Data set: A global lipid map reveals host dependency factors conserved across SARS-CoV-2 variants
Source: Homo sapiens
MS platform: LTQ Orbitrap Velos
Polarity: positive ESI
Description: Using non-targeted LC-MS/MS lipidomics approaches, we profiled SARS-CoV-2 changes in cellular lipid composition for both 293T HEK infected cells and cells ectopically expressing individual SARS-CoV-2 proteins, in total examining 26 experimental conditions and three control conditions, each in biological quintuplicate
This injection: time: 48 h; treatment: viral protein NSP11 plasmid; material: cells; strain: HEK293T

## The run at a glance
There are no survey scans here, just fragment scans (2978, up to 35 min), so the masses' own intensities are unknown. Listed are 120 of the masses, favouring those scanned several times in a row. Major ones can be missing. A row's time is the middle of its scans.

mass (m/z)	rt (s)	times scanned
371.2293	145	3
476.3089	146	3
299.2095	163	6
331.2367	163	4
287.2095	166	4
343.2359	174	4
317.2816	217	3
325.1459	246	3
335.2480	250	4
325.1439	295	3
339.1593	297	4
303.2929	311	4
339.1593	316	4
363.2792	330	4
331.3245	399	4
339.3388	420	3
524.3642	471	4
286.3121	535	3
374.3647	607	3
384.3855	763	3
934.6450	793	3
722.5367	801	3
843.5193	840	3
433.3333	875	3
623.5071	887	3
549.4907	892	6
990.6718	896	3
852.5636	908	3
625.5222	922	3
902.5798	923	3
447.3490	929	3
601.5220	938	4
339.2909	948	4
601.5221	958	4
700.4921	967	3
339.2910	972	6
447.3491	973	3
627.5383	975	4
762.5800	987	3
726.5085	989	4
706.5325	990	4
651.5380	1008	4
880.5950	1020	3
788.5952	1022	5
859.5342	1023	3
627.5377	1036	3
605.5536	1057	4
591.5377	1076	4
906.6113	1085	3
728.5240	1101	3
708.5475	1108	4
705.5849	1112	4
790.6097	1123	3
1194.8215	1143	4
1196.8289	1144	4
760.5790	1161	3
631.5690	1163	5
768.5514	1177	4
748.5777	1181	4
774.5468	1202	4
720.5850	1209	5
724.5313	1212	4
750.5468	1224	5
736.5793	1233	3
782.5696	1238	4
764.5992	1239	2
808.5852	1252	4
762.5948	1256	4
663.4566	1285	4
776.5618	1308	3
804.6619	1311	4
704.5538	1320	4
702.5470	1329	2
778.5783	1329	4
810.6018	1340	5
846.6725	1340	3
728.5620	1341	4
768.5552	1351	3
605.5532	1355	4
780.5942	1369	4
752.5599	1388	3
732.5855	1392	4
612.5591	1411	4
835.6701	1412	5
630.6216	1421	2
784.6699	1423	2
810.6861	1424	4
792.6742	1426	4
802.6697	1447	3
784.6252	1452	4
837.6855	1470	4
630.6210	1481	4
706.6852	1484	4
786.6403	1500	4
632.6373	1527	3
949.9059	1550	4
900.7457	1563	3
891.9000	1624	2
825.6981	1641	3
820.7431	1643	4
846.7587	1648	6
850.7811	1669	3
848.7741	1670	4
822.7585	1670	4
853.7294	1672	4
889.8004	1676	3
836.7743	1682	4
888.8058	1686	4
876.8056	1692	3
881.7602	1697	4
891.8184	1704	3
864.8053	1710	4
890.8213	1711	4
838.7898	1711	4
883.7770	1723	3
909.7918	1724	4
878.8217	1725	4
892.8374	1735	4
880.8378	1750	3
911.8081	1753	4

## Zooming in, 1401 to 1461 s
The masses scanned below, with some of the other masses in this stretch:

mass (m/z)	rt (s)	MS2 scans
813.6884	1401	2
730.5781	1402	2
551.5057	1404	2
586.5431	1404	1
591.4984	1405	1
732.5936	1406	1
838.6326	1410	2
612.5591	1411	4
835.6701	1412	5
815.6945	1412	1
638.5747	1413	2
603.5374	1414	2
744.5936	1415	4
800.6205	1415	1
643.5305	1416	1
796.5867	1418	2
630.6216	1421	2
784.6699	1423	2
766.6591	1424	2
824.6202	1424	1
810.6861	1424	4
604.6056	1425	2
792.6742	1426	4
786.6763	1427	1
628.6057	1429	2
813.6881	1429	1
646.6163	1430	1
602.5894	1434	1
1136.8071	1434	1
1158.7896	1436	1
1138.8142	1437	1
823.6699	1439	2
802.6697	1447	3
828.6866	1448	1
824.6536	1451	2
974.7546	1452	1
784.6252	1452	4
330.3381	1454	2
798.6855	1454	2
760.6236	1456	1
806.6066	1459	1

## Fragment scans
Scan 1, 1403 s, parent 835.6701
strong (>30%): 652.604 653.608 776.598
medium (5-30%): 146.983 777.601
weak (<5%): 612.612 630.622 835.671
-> C47H93N2NaO6P+; most likely C47H93N2O6P as [M+Na]+. No structure assigned. Estimated probability 0.95. Class: Sphingolipids.
Peaks:
146.983 = C2H5NaO4P+
652.604 = C42H79NNaO2+
776.598 = C44H84NNaO6P+
835.671 = C47H93N2NaO6P+ precursor

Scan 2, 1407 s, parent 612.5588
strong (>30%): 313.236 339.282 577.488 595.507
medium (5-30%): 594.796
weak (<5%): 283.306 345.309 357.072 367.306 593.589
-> Ion formula probably C37H74NO5+. Some main peaks are unassigned, so the spectrum may be mixed.

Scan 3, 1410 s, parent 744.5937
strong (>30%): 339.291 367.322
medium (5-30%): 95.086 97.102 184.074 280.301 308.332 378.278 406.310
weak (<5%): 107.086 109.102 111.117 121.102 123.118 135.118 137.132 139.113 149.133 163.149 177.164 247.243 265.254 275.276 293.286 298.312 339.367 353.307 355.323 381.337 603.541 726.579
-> C42H83NO7P+; most likely C42H82NO7P as [M+H]+. No structure assigned. Estimated probability 0.96. Class: Glycerophospholipids.
Peaks:
95.086 = C7H11+
97.102 = C7H13+
109.102 = C8H13+
121.102 = C9H13+
184.074 = C5H15NO4P+
280.301 = C19H38N+
308.332 = C21H42N+
339.291 = C21H39O3+
367.322 = C23H43O3+
378.278 = C19H41NO4P+
406.310 = C21H45NO4P+

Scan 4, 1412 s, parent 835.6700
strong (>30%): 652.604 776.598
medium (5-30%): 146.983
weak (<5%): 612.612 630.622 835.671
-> Lipid SM 42:2;O2 (C47H93N2O6P, [M+Na]+); chains and positions are not fixed. Estimated probability 0.95.
Peaks:
146.983 = C2H5NaO4P+
776.598 = C44H84NNaO6P+
835.671 = C47H93N2NaO6P+ precursor

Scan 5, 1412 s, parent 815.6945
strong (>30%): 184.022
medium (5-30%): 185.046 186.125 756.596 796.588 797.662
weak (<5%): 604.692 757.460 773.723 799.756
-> Ion formula probably C47H94N2O6P+. The selected precursor is its M+2 isotope peak.

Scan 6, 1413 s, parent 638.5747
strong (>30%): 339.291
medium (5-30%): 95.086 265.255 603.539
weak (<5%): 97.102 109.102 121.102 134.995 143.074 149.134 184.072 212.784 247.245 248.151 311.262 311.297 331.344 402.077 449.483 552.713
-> diacylglycerol; DG 18:1_18:1; C39H72O5; [M+NH4]+. Double-bond positions are not determined.
Peaks:
95.086 = C7H11+
265.255 = C18H33O+
311.297 = C20H39O2+
339.291 = C21H39O3+
603.539 = C39H71O4+

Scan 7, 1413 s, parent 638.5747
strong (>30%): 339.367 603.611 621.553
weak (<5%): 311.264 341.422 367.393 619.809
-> Ion formula probably C39H76NO5+. Some main peaks are unassigned, so the spectrum may be mixed.

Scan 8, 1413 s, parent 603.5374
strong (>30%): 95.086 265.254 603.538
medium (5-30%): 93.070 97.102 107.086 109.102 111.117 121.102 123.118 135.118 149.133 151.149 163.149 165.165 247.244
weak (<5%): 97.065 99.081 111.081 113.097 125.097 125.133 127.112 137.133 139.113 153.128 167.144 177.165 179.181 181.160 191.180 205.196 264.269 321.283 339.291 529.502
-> Composition C39H71O4+; not identified further. Estimated probability 1.00. Class: Glycerolipids.
Peaks:
93.070 = C7H9+
95.086 = C7H11+
97.065 = C6H9O+
97.102 = C7H13+
99.081 = C6H11O+
107.086 = C8H11+
109.102 = C8H13+
111.081 = C7H11O+
111.117 = C8H15+
121.102 = C9H13+
123.118 = C9H15+
125.097 = C8H13O+
125.133 = C9H17+
127.112 = C8H15O+
135.118 = C10H15+
137.133 = C10H17+
139.113 = C9H15O+
149.133 = C11H17+
151.149 = C11H19+
153.128 = C10H17O+
163.149 = C12H19+
165.165 = C12H21+
177.165 = C13H21+
191.180 = C14H23+
247.244 = C18H31+
265.254 = C18H33O+
339.291 = C21H39O3+
603.538 = C39H71O4+ precursor

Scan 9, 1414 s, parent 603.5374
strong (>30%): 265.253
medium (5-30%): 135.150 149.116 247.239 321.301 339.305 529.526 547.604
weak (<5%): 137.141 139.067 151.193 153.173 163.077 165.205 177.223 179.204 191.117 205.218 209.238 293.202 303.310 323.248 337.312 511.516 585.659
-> Ion formula probably C39H71O4+.

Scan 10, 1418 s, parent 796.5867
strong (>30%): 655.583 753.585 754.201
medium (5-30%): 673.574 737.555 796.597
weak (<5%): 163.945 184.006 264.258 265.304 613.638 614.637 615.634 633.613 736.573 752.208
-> Ion formula probably C43H84NNaO8P+. This scan alone may not settle the call. Some main peaks are unassigned, so the spectrum may be mixed.

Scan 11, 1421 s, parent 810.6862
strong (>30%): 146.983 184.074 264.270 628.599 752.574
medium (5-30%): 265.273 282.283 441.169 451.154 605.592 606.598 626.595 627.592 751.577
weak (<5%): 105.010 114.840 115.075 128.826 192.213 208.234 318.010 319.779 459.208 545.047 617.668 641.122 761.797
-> hexosylceramide; HexCer 18:1;O2/24:1; C48H91NO8; [M+H]+.
Peaks:
264.270 = C18H34N+
628.599 = C46H76+•

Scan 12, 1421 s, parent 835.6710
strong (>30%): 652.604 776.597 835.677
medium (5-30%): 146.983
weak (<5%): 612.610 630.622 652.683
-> Lipid SM 42:2;O2 (C47H93N2O6P, [M+Na]+); chains and positions are not fixed. Estimated probability 0.95.
Peaks:
146.983 = C2H5NaO4P+
652.604 = C42H79NNaO2+
776.597 = C44H84NNaO6P+
835.677 = C47H93N2NaO6P+ precursor

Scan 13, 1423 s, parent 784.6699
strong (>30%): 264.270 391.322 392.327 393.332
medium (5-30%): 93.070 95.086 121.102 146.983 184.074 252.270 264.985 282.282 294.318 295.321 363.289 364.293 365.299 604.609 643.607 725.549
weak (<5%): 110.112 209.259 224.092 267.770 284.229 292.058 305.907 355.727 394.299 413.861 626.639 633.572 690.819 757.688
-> Lipid: HexCer 18:1;O2/22:0 (C46H89NO8, [M+H]+).
Peaks:
93.070 = C7H9+
95.086 = C7H11+
121.102 = C9H13+
252.270 = C17H34N+
264.270 = C18H34N+
282.282 = C18H36NO+
294.318 = C20H40N+
391.322 = C25H43O3+
643.607 = C43H79O3+

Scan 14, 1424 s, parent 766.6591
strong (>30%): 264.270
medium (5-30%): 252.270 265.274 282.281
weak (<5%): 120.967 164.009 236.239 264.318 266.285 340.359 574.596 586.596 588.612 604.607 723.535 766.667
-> C46H88NO7+; most likely C46H89NO8 as [M+H-H2O]+. No structure assigned. Estimated probability 0.99. Class: Sphingolipids.
Peaks:
252.270 = C17H34N+
264.270 = C18H34N+
282.281 = C18H36NO+
588.612 = C40H78NO+
766.667 = C46H88NO7+ precursor

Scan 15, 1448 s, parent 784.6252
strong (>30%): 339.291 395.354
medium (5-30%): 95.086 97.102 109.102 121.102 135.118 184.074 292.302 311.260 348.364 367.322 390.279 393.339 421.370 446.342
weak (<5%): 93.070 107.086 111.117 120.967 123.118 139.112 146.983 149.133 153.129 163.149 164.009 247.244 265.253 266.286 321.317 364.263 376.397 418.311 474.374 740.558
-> Lipid PE O-40:3 (C45H86NO7P, [M+H]+); chains and positions are not fixed. Estimated probability 0.99.
Peaks:
95.086 = C7H11+
97.102 = C7H13+
109.102 = C8H13+
121.102 = C9H13+
135.118 = C10H15+
184.074 = C5H15NO4P+
292.302 = C20H38N+
311.260 = C19H35O3+
321.317 = C22H41O+
339.291 = C21H39O3+
348.364 = C24H46N+
367.322 = C23H43O3+
390.279 = C20H41NO4P+
393.339 = C25H45O3+
395.354 = C25H47O3+
421.370 = C27H49O3+
446.342 = C24H49NO4P+

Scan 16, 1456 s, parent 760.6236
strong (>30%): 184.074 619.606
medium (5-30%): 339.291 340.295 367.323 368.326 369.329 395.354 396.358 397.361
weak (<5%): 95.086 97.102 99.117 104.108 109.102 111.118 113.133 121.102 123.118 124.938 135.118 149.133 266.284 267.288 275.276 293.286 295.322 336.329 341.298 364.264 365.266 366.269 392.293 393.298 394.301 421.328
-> Composition C43H87NO7P+; not identified further. Estimated probability 0.98.
Peaks:
97.102 = C7H13+
184.074 = C5H15NO4P+
339.291 = C21H39O3+
367.323 = C23H43O3+
395.354 = C25H47O3+
619.606 = C41H79O3+

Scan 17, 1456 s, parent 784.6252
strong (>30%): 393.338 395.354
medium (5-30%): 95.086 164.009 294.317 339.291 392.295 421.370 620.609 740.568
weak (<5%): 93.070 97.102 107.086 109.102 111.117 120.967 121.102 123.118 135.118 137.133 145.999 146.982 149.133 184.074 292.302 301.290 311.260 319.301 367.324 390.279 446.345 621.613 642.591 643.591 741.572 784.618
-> C45H87NO7P+; most likely C45H86NO7P as [M+H]+. No structure assigned. Estimated probability 0.99.
Peaks:
95.086 = C7H11+
294.317 = C20H40N+
339.291 = C21H39O3+
390.279 = C20H41NO4P+
392.295 = C20H43NO4P+
393.338 = C25H45O3+
395.354 = C25H47O3+
421.370 = C27H49O3+
784.618 = C45H87NO7P+ precursor

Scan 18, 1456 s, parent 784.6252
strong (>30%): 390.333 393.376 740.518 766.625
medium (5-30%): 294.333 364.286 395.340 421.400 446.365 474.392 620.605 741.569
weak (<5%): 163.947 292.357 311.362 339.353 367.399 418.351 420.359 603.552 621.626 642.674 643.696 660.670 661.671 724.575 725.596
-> Ion formula probably C45H87NO7P+.

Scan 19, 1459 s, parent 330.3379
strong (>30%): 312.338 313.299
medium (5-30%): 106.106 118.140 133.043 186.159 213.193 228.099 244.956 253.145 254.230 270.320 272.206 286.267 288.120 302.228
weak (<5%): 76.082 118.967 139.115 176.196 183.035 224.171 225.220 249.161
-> Ion formula probably C20H44NO2+. Some main peaks are unassigned, so the spectrum may be mixed.

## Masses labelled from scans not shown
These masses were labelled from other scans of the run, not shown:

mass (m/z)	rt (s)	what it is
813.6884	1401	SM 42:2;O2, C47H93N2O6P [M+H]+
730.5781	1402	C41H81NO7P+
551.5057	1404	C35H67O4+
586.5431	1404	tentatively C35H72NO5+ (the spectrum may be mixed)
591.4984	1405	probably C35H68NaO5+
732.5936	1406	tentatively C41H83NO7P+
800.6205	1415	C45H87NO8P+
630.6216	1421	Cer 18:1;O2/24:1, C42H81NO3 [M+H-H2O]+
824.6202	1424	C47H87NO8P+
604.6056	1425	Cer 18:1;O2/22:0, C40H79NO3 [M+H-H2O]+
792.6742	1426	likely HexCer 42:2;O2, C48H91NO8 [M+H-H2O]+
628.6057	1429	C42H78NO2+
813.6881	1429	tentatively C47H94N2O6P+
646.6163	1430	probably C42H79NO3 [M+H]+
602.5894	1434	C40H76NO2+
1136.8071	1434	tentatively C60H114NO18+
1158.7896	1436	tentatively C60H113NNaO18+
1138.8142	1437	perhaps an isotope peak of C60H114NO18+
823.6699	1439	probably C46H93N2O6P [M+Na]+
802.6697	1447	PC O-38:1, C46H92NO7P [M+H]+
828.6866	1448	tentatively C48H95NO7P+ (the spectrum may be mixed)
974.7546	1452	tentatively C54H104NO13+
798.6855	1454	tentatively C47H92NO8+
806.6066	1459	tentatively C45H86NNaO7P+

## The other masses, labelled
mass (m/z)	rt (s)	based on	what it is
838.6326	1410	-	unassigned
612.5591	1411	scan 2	tentatively C37H74NO5+ (the spectrum may be mixed)
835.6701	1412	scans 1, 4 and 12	SM 42:2;O2, C47H93N2O6P [M+Na]+
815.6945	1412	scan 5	perhaps an isotope peak of C47H94N2O6P+
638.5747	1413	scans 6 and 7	DG 18:1_18:1, C39H72O5 [M+NH4]+
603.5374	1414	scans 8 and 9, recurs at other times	C39H71O4+ (perhaps background, or a peak's tail)
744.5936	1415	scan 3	probably C42H82NO7P [M+H]+
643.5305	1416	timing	probably [M+Na]+ of the molecule that gives 638.5747 (DG 18:1_18:1)
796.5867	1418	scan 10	tentatively C43H84NNaO8P+ (the spectrum may be mixed)
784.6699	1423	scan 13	HexCer 18:1;O2/22:0, C46H89NO8 [M+H]+
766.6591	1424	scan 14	probably C46H89NO8 [M+H-H2O]+
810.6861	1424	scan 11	HexCer 18:1;O2/24:1, C48H91NO8 [M+H]+
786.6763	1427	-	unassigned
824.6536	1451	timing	probably [M+Na]+ of the molecule that gives 802.6697 (PC O-38:1)
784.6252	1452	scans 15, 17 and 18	PE O-40:3, C45H86NO7P [M+H]+
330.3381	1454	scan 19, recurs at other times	tentatively C20H44NO2+ (the spectrum may be mixed) (perhaps background, or a peak's tail)
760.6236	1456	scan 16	C43H87NO7P+

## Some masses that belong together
- At 1413 s, 2 masses probably come from one molecule, DG 18:1_18:1 (C39H72O5): 638.5747 [M+NH4]+ and 643.5305 [M+Na]+.
- At 1447 s, 2 masses probably come from one molecule, PC O-38:1 (C46H92NO7P): 802.6697 [M+H]+ and 824.6536 [M+Na]+.